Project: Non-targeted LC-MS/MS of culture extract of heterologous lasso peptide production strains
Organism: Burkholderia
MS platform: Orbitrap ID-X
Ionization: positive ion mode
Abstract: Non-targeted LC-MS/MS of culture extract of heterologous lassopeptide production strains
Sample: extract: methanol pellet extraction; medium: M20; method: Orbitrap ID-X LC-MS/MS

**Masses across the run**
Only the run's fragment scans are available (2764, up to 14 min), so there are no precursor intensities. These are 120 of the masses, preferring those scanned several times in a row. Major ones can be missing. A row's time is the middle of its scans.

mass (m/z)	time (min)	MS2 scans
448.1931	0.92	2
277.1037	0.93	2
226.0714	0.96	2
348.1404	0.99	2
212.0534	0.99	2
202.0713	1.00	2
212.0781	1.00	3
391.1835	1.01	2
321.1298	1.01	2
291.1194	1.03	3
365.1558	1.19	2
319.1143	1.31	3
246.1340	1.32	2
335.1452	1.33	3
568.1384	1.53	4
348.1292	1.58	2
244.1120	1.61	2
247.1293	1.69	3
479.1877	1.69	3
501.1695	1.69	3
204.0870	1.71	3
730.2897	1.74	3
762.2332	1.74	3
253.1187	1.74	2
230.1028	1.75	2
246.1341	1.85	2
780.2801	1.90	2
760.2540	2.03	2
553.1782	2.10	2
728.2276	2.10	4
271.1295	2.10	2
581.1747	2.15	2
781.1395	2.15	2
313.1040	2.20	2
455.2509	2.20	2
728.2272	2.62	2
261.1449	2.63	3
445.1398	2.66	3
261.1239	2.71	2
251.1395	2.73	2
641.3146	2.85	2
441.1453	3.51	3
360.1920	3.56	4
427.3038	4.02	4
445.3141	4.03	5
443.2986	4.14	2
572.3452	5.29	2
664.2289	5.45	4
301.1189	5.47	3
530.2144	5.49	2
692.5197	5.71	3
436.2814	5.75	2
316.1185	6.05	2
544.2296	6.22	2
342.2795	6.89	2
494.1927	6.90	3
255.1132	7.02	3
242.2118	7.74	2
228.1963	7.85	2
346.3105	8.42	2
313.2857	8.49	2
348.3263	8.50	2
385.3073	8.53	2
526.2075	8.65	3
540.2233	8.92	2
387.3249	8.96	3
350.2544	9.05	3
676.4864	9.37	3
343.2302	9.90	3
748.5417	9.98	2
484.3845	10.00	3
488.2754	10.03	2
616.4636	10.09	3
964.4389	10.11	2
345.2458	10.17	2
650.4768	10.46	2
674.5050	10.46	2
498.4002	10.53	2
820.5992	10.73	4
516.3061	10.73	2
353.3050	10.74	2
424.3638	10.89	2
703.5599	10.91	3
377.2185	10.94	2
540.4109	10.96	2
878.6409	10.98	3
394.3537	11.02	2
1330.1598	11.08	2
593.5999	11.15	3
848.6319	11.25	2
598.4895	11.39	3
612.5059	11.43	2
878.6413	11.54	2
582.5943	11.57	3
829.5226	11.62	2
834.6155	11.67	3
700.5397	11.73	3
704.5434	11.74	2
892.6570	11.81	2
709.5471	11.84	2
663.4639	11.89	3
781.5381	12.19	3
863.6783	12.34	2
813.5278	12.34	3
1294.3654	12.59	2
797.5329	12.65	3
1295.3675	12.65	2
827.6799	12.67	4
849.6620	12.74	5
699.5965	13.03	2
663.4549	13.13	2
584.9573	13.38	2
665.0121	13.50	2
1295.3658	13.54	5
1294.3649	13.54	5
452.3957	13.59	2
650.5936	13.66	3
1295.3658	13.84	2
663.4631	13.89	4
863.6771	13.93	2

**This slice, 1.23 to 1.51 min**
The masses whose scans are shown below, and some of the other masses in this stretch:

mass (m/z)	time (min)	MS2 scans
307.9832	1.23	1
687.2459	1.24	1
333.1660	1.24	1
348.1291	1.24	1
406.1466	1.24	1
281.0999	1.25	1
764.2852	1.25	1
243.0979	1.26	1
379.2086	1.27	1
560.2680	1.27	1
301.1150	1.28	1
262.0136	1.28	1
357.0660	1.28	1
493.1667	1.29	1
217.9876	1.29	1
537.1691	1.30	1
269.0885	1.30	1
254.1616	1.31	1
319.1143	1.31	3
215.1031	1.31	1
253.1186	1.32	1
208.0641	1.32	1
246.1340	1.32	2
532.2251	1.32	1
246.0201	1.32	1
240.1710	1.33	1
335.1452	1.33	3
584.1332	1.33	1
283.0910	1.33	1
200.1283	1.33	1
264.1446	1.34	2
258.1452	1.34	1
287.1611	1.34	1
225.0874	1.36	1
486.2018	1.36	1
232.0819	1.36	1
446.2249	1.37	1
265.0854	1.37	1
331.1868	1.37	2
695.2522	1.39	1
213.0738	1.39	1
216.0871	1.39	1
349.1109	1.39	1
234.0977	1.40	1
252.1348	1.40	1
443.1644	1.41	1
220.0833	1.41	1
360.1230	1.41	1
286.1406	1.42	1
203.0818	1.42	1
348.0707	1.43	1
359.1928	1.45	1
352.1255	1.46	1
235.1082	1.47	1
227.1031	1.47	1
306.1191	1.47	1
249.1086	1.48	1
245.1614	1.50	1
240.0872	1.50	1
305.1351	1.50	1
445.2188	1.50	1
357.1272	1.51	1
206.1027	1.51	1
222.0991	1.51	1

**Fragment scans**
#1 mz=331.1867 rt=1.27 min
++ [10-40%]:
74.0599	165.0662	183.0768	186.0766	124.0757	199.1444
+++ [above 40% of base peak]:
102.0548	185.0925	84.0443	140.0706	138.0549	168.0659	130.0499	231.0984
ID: Tentative composition C15H27N2O6+.
Peak assignments: 74.0599 C3H8NO+; 84.0443 C4H6NO+; 102.0548 C4H8NO2+; 124.0757 C7H10NO+; 130.0499 C5H8NO3+; 138.0549 C7H8NO2+; 140.0706 C7H10NO2+; 165.0662 C8H9N2O2+; 168.0659 C8H10NO3+; 183.0768 C8H11N2O3+; 185.0925 C8H13N2O3+; 186.0766 C8H12NO4+; 199.1444 C10H19N2O2+; 231.0984 C9H15N2O5+

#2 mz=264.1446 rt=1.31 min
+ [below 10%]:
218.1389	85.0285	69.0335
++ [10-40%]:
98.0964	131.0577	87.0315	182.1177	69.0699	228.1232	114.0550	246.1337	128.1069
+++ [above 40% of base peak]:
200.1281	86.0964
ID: Level 3: related to the [M+H]+ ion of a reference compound, CC(C)(C)C(N)C(=O)OCC(=O)C(O)C(O)C(O)CO, with -CH2O (-30.0106 Da). Likely C11H21NO6, observed as [M+H]+. The link is tentative.
Peak assignments: 69.0699 C5H9+; 85.0285 C4H5O2+; 86.0964 C5H12N+; 98.0964 C6H12N+; 128.1069 C7H14NO+; 182.1177 C10H16NO2+; 200.1281 C10H18NO3+; 218.1389 C10H20NO4+; 228.1232 C11H18NO4+; 246.1337 C11H20NO5+

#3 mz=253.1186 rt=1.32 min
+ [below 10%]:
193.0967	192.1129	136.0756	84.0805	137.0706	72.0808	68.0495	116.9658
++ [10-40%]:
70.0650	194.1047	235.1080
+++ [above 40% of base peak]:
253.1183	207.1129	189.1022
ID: Tentatively 3-ethyl-2,5-pyrazinedipropanoic acid, CCc1nc(CCC(=O)O)cnc1CCC(=O)O (C12H16N2O4, [M+H]+).
Candidates for C12H16N2O4 [M+H]+, with the chance of each: 3-ethyl-2,5-pyrazinedipropanoic acid, CCc1nc(CCC(=O)O)cnc1CCC(=O)O (64%); Cc1nc(CCC(=O)O)c(C)nc1CCC(=O)O (8%); none of these (28%)
Peak assignments: 68.0495 C4H6N+; 70.0650 C4H8N+; 72.0808 C4H10N+; 84.0805 C5H10N+; 136.0756 C8H10NO+; 137.0706 C7H9N2O+; 189.1022 C11H13N2O+; 193.0967 C10H13N2O2+; 194.1047 C10H14N2O2+•; 207.1129 C11H15N2O2+; 235.1080 C12H15N2O3+; 253.1183 C12H17N2O4+ precursor

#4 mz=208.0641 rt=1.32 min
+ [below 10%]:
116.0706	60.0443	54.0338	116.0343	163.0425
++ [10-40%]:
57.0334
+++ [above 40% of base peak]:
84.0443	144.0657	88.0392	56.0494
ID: Ion formula C7H14NO4S+; adduct and structure open. Class: Carboxylic acids and derivatives.
Peak assignments: 54.0338 C3H4N+; 56.0494 C3H6N+; 57.0334 C3H5O+; 60.0443 C2H6NO+; 84.0443 C4H6NO+; 88.0392 C3H6NO2+; 116.0706 C5H10NO2+; 144.0657 C6H10NO3+

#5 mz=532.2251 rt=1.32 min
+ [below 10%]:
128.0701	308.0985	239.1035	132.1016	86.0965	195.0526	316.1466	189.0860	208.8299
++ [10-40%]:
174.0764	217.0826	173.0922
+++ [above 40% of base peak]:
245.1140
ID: By mass alone: 173.0922 C7H13N2O3+, 86.0965 C5H12N+.

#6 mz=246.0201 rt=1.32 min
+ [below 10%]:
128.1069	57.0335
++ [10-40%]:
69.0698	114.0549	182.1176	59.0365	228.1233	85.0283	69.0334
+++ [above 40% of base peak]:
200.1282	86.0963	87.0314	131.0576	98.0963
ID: C7H13KNO4S+; most likely C7H13NO4S as [M+K]+. No structure assigned. Class: Carboxylic acids and derivatives. Another ion of the same compound would help confirm this.
Peak assignments: 57.0335 C3H5O+; 69.0334 C4H5O+; 69.0698 C5H9+; 85.0283 C4H5O2+; 86.0963 C5H12N+; 98.0963 C6H12N+; 114.0549 C5H8NO2+

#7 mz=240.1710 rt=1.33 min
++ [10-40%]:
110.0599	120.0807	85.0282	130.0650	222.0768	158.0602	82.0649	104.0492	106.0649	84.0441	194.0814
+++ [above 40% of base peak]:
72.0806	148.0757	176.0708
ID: Tentative composition C12H22N3O2+.
Peak assignments: 72.0806 C4H10N+; 82.0649 C5H8N+; 84.0441 C4H6NO+; 85.0282 C4H5O2+; 104.0492 C7H6N+; 106.0649 C7H8N+; 110.0599 C6H8NO+; 120.0807 C8H10N+; 130.0650 C9H8N+; 148.0757 C9H10NO+

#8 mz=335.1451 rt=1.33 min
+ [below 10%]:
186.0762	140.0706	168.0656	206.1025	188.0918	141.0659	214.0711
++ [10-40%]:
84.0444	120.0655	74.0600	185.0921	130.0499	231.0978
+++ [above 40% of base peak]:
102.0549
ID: C13H23N2O8+; most likely C13H22N2O8 as [M+H]+. No structure assigned. Class: Carboxylic acids and derivatives.
Peak assignments: 74.0600 C3H8NO+; 84.0444 C4H6NO+; 102.0549 C4H8NO2+; 120.0655 C4H10NO3+; 130.0499 C5H8NO3+; 140.0706 C7H10NO2+; 168.0656 C8H10NO3+; 185.0921 C8H13N2O3+; 186.0762 C8H12NO4+; 206.1025 C8H16NO5+; 231.0978 C9H15N2O5+

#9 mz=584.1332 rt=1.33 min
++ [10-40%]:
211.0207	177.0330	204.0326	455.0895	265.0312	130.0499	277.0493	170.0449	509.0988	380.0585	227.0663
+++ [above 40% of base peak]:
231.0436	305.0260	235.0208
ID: Neutral losses: C2H5NO2 to 509.0988, C5H7NO3 to 455.0895. By mass alone: 130.0499 C5H8NO3+.

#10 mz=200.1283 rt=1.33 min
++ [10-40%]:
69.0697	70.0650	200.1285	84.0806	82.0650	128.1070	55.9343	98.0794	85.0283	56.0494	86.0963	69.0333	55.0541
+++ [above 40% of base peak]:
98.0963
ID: Ion formula C10H18NO3+; adduct and structure open. Possibly formed in the source.
Peak assignments: 55.0541 C4H7+; 56.0494 C3H6N+; 69.0333 C4H5O+; 69.0697 C5H9+; 70.0650 C4H8N+; 82.0650 C5H8N+; 84.0806 C5H10N+; 85.0283 C4H5O2+; 86.0963 C5H12N+; 98.0963 C6H12N+; 128.1070 C7H14NO+; 200.1285 C10H18NO3+ precursor

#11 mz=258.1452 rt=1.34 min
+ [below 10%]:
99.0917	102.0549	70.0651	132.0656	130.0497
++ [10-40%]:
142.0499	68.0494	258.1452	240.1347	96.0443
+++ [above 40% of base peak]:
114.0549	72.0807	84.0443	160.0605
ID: C11H20N3O4+; most likely C11H19N3O4 as [M+H]+. No structure assigned. Class: Carboxylic acids and derivatives.
Peak assignments: 68.0494 C4H6N+; 72.0807 C4H10N+; 84.0443 C4H6NO+; 96.0443 C5H6NO+; 99.0917 C5H11N2+; 102.0549 C4H8NO2+; 114.0549 C5H8NO2+; 142.0499 C6H8NO3+; 160.0605 C6H10NO4+; 240.1347 C11H18N3O3+; 258.1452 C11H20N3O4+ precursor

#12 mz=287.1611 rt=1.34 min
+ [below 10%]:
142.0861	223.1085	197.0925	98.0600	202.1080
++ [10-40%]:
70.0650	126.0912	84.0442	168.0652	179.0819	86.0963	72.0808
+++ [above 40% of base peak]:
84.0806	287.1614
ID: Tentative composition C13H23N2O5+.
Peak assignments: 70.0650 C4H8N+; 72.0808 C4H10N+; 84.0442 C4H6NO+; 84.0806 C5H10N+; 86.0963 C5H12N+; 98.0600 C5H8NO+; 126.0912 C7H12NO+; 142.0861 C7H12NO2+; 168.0652 C8H10NO3+; 197.0925 C9H13N2O3+; 202.1080 C9H16NO4+; 223.1085 C11H15N2O3+; 287.1614 C13H23N2O5+ precursor

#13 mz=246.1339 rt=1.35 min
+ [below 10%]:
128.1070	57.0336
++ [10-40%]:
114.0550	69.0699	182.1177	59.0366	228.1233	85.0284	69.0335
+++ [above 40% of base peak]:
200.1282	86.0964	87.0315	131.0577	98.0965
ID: Elutes with scan 2, and the two masses fit one molecule, C11H21NO6, as [M+H]+ there and [M+H-H2O]+ here. The ion is then C11H20NO5+.
Candidates for C11H19NO5 [M+H]+, with the chance of each: CC(C)CC(C(=O)O)N1CC(O)CC1C(=O)O (11%); none of these (89%)
Peak assignments: 57.0336 C3H5O+; 69.0335 C4H5O+; 69.0699 C5H9+; 85.0284 C4H5O2+; 86.0964 C5H12N+; 98.0965 C6H12N+; 114.0550 C5H8NO2+; 128.1070 C7H14NO+; 182.1177 C10H16NO2+; 200.1282 C10H18NO3+; 228.1233 C11H18NO4+

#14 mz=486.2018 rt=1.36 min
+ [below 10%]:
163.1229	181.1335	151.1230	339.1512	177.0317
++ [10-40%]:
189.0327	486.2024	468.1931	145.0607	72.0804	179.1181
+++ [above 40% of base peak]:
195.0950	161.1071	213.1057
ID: By mass alone: 163.1229 C10H15N2+, 161.1071 C10H13N2+, 151.1230 C9H15N2+, 145.0607 C5H9N2O3+, 72.0804 C4H10N+.

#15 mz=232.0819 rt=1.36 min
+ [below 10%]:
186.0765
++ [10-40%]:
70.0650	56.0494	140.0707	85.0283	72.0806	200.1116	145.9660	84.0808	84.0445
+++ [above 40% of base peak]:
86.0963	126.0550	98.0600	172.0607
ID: C9H14NO6+; most likely C9H13NO6 as [M+H]+. No structure assigned.
Candidates for C9H13NO6 [M+H]+, with the chance of each: 2-acetamido-6-oxopimelic acid, CC(=O)NC(CCCC(=O)C(=O)O)C(=O)O (11%); CC(=O)C(=O)NC(CCCC(=O)O)C(=O)O (in silico) (4%); none of these (85%)
Peak assignments: 56.0494 C3H6N+; 70.0650 C4H8N+; 72.0806 C4H10N+; 84.0445 C4H6NO+; 84.0808 C5H10N+; 85.0283 C4H5O2+; 86.0963 C5H12N+; 98.0600 C5H8NO+; 126.0550 C6H8NO2+; 140.0707 C7H10NO2+; 172.0607 C7H10NO4+; 186.0765 C8H12NO4+

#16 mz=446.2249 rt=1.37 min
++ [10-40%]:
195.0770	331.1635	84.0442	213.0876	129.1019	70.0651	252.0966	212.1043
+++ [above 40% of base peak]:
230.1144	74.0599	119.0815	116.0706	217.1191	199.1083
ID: C18H32N5O8+; most likely C18H31N5O8 as [M+H]+. No structure assigned. Class: Carboxylic acids and derivatives.
Candidates for C18H31N5O8 [M+H]+, with the chance of each: CC(O)C(N)C(=O)NC(CCC(N)=O)C(=O)NC(C(=O)N1CCCC1C(=O)O)C(C)O (in silico) (18%); none of these (82%)
Peak assignments: 70.0651 C4H8N+; 74.0599 C3H8NO+; 84.0442 C4H6NO+; 116.0706 C5H10NO2+; 119.0815 C4H11N2O2+; 129.1019 C6H13N2O+; 195.0770 C9H11N2O3+; 199.1083 C9H15N2O3+; 212.1043 C11H16O4+•; 213.0876 C9H13N2O4+; 217.1191 C9H17N2O4+; 230.1144 C9H16N3O4+; 252.0966 C11H14N3O4+

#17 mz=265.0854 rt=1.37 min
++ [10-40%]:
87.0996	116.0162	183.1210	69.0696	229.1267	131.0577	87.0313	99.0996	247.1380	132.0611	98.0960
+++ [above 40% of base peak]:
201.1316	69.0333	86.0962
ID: Tentative composition C9H17N2O5S+. A better scan would help confirm this.
Peak assignments: 69.0333 C4H5O+; 69.0696 C5H9+; 86.0962 C5H12N+; 98.0960 C6H12N+; 116.0162 C4H6NOS+

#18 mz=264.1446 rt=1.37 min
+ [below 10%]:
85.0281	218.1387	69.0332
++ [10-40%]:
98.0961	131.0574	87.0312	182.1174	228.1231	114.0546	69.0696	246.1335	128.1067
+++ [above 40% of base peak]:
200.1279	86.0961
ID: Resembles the [M+H]+ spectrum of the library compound (CC(C)(C)C(N)C(=O)OCC(=O)C(O)C(O)C(O)CO, m/z 294.1547); the precursor differs by -CH2O. That gives C11H21NO6 ([M+H]+). The formula is firmer than the structure.
Peak assignments: 69.0696 C5H9+; 85.0281 C4H5O2+; 86.0961 C5H12N+; 98.0961 C6H12N+; 128.1067 C7H14NO+; 182.1174 C10H16NO2+; 200.1279 C10H18NO3+; 218.1387 C10H20NO4+; 228.1231 C11H18NO4+; 246.1335 C11H20NO5+

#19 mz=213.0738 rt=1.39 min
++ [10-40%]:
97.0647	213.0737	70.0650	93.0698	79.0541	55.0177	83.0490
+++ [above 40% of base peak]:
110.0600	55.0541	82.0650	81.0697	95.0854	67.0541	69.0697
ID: By mass alone: 110.0600 C6H8NO+, 97.0647 C6H9O+, 95.0854 C7H11+, 93.0698 C7H9+, 83.0490 C5H7O+, 82.0650 C5H8N+, 81.0697 C6H9+, 79.0541 C6H7+, 70.0650 C4H8N+, 69.0697 C5H9+, 67.0541 C5H7+, 55.0541 C4H7+, 55.0177 C3H3O+.

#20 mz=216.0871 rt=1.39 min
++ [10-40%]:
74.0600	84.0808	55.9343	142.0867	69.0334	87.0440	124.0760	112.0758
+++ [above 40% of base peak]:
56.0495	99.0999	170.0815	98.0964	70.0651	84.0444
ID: Ion formula C9H14NO5+; adduct and structure open.
Peak assignments: 56.0495 C3H6N+; 69.0334 C4H5O+; 70.0651 C4H8N+; 74.0600 C3H8NO+; 84.0444 C4H6NO+; 84.0808 C5H10N+; 87.0440 C4H7O2+; 98.0964 C6H12N+; 112.0758 C6H10NO+; 124.0760 C7H10NO+; 142.0867 C7H12NO2+; 170.0815 C8H12NO3+

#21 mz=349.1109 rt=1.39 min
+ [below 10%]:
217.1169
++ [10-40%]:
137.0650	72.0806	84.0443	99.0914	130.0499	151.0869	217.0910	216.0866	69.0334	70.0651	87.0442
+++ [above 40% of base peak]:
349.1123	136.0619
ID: By mass alone: 151.0869 C8H11N2O+, 130.0499 C5H8NO3+, 99.0914 C5H11N2+, 87.0442 C4H7O2+, 84.0443 C4H6NO+, 72.0806 C4H10N+, 70.0651 C4H8N+, 69.0334 C4H5O+.

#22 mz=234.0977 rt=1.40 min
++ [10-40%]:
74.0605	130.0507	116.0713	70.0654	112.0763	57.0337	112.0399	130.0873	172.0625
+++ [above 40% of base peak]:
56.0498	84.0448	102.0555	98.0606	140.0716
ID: Ion formula C9H16NO6+; adduct and structure open.
Peak assignments: 56.0498 C3H6N+; 57.0337 C3H5O+; 70.0654 C4H8N+; 74.0605 C3H8NO+; 84.0448 C4H6NO+; 98.0606 C5H8NO+; 102.0555 C4H8NO2+; 112.0399 C5H6NO2+; 112.0763 C6H10NO+; 116.0713 C5H10NO2+; 130.0507 C5H8NO3+

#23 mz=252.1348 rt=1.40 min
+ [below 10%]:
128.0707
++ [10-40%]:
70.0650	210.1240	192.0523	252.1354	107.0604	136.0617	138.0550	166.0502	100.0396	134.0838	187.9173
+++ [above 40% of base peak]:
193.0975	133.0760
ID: Ion formula C12H18N3O3+; adduct and structure open. Another ion of the same compound would help confirm this.
Peak assignments: 70.0650 C4H8N+; 100.0396 C4H6NO2+; 107.0604 C6H7N2+; 128.0707 C6H10NO2+; 133.0760 C8H9N2+; 134.0838 C8H10N2+•; 138.0550 C7H8NO2+; 166.0502 C8H8NO3+; 192.0523 C9H8N2O3+•; 193.0975 C10H13N2O2+; 210.1240 C10H16N3O2+; 252.1354 C12H18N3O3+ precursor

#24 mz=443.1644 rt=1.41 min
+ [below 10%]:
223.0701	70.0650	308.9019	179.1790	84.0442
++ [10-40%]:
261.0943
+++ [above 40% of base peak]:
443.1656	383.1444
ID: By mass alone: 84.0442 C4H6NO+, 70.0650 C4H8N+.

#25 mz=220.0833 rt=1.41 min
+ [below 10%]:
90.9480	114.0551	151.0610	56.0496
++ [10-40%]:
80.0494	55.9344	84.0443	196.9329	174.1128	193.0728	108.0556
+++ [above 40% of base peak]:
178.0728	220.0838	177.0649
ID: C9H10N5O2+; most likely C9H9N5O2 as [M+H]+. No structure assigned.
Candidates for C9H9N5O2 [M+H]+, with the chance of each: N-(7-methyl-4-oxo-3H-pteridin-2-yl)acetamide, CC(=O)Nc1nc2nc(C)cnc2c(=O)[nH]1 (19%); 6-acetyl-2-amino-7-methyl-3H-pteridin-4-one, CC(=O)c1nc2c(=O)[nH]c(N)nc2nc1C (9%); CC(=O)Nc1nc2cnc(C)nc2c(=O)[nH]1 (9%); none of these (63%)
Peak assignments: 56.0496 C3H6N+; 80.0494 C5H6N+; 84.0443 C4H6NO+; 108.0556 C5H6N3+; 114.0551 C5H8NO2+; 151.0610 C6H7N4O+; 178.0728 C7H8N5O+; 193.0728 C8H9N4O2+; 220.0838 C9H10N5O2+ precursor

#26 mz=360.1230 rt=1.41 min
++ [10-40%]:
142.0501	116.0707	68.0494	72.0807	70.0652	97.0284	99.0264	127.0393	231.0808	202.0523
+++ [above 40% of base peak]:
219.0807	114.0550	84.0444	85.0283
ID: Formula candidates: C22H18NO4+ 0.57; C14H22N3O6S+ 0.41. Assuming C22H18NO4+: fragment formulas: 231.0808 C17H11O+, 219.0807 C16H11O+, 142.0501 C6H8NO3+, 127.0393 C6H7O3+, 114.0550 C5H8NO2+, 97.0284 C5H5O2+, 85.0283 C4H5O2+, 84.0444 C4H6NO+, 70.0652 C4H8N+, 68.0494 C4H6N+. Neutral losses: C5H7NO3 to 231.0808.

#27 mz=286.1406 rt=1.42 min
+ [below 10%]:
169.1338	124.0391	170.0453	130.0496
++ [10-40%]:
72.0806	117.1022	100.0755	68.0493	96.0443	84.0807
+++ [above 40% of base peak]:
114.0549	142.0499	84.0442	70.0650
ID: C12H20N3O5+; most likely C12H19N3O5 as [M+H]+. No structure assigned.
Peak assignments: 68.0493 C4H6N+; 70.0650 C4H8N+; 72.0806 C4H10N+; 84.0442 C4H6NO+; 84.0807 C5H10N+; 96.0443 C5H6NO+; 100.0755 C5H10NO+; 114.0549 C5H8NO2+; 117.1022 C5H13N2O+; 124.0391 C6H6NO2+; 130.0496 C5H8NO3+; 142.0499 C6H8NO3+; 169.1338 C9H17N2O+; 170.0453 C7H8NO4+

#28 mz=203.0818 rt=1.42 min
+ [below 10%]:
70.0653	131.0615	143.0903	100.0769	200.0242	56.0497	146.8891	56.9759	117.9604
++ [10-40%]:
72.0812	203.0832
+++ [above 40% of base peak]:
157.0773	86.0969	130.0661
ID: Ion formula C11H11N2O2+; adduct and structure open. A better scan would help confirm this.

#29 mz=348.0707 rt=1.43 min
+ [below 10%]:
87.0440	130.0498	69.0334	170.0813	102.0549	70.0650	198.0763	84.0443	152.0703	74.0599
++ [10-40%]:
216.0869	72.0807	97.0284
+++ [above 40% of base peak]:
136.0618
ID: [M+H]+ of C10H14N5O7P: adenosine 5'-monophosphate, Nc1ncnc2c1ncn2C1OC(COP(=O)(O)O)C(O)C1O, or an isomer much like it.
Candidates for C10H14N5O7P [M+H]+, with the chance of each: adenosine 5'-monophosphate, Nc1ncnc2c1ncn2C1OC(COP(=O)(O)O)C(O)C1O (44%); 2'-Adenylic acid, Nc1ncnc2c1ncn2C1OC(CO)C(O)C1OP(=O)(O)O (18%); 3'-AMP, Nc1ncnc2c1ncn2C1OC(CO)C(OP(=O)(O)O)C1O (6%); 9-(5-O-phosphono-ribofuranosyl)-9H-purin-2-amine, Nc1ncc2ncn(C3OC(COP(=O)(O)O)C(O)C3O)c2n1 (4%); Alpha-adenosine monophosphate, Nc1ncnc2ncn(C3OC(COP(=O)(O)O)C(O)C3O)c12 (4%); none of these (24%)
Peak assignments: 69.0334 C4H5O+; 70.0650 C4H8N+; 72.0807 C4H10N+; 87.0440 C4H7O2+; 97.0284 C5H5O2+; 102.0549 C4H8NO2+; 130.0498 C5H8NO3+; 136.0618 C5H6N5+; 170.0813 C8H12NO3+

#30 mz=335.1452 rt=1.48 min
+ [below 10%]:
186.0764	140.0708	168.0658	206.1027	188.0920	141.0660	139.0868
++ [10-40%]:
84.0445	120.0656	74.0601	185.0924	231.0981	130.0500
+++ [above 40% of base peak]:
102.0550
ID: C13H23N2O8+; most likely C13H22N2O8 as [M+H]+. No structure assigned. Class: Carboxylic acids and derivatives.
Peak assignments: 74.0601 C3H8NO+; 84.0445 C4H6NO+; 102.0550 C4H8NO2+; 120.0656 C4H10NO3+; 130.0500 C5H8NO3+; 140.0708 C7H10NO2+; 168.0658 C8H10NO3+; 185.0924 C8H13N2O3+; 186.0764 C8H12NO4+; 206.1027 C8H16NO5+; 231.0981 C9H15N2O5+

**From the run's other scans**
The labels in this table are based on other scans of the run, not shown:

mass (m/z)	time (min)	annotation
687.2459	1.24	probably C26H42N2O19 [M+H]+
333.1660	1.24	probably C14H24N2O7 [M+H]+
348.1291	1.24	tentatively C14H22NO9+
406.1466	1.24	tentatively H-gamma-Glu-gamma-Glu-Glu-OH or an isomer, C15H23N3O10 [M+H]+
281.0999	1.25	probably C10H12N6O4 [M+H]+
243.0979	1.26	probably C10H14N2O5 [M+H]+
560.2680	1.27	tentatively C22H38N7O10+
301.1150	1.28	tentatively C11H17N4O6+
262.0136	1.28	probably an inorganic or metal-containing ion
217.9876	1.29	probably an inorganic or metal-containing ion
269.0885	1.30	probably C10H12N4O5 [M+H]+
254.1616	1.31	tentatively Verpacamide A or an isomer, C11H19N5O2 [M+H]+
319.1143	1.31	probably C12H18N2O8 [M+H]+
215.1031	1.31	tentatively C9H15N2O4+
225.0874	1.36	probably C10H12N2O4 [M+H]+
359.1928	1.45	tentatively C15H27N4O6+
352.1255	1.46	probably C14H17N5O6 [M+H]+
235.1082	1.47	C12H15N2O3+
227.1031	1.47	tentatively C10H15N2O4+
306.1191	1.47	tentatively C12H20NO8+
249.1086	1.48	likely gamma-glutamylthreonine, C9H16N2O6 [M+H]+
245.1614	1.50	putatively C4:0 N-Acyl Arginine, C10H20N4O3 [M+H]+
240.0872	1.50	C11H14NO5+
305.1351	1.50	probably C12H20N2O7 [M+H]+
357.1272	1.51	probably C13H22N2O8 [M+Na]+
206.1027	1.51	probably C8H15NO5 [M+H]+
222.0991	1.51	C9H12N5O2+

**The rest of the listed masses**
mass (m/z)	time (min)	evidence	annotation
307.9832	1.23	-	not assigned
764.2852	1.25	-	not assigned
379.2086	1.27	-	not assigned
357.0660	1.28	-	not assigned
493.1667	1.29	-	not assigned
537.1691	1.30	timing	probably [2M+H]+ of the molecule that gives 269.0885 (C10H12N4O5)
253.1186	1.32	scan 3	tentatively 3-ethyl-2,5-pyrazinedipropanoic acid, C12H16N2O4 [M+H]+
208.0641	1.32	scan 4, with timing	probably [M+H]+ of the molecule that gives 246.0201 (C7H13NO4S)
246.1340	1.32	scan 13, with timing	probably [M+H-H2O]+ of the molecule that gives 264.1446 (C11H21NO6)
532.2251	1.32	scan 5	not assigned
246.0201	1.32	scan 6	probably C7H13NO4S [M+K]+
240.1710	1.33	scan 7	tentatively C12H22N3O2+
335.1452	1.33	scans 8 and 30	probably C13H22N2O8 [M+H]+
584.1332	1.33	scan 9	not assigned
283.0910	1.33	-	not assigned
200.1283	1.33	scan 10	C10H18NO3+
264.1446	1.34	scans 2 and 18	probably C11H21NO6 [M+H]+
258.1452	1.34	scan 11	probably C11H19N3O4 [M+H]+
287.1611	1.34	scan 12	tentatively C13H23N2O5+
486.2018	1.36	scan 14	not assigned
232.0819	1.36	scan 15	probably C9H13NO6 [M+H]+
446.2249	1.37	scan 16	probably C18H31N5O8 [M+H]+
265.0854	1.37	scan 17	tentatively C9H17N2O5S+
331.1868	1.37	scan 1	tentatively C15H27N2O6+
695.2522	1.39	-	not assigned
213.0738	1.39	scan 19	not assigned
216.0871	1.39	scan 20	C9H14NO5+
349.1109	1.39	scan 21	not assigned
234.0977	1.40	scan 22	C9H16NO6+
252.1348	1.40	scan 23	probably C12H18N3O3+
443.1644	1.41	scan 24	not assigned
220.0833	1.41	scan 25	probably C9H9N5O2 [M+H]+
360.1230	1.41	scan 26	not assigned
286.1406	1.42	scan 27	probably C12H19N3O5 [M+H]+
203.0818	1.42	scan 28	probably C11H11N2O2+
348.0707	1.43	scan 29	adenosine 5'-monophosphate or an isomer, C10H14N5O7P [M+H]+
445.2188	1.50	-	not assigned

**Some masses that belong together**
- At 1.30 min, 2 masses probably come from one molecule, C10H12N4O5: 269.0885 [M+H]+ and 537.1691 [2M+H]+.
- At 1.32 min, 2 masses probably come from one molecule, C7H13NO4S: 246.0201 [M+K]+ and 208.0641 [M+H]+.
- At 1.34 min, 2 masses probably come from one molecule, C11H21NO6: 264.1446 [M+H]+ and 246.1340 [M+H-H2O]+.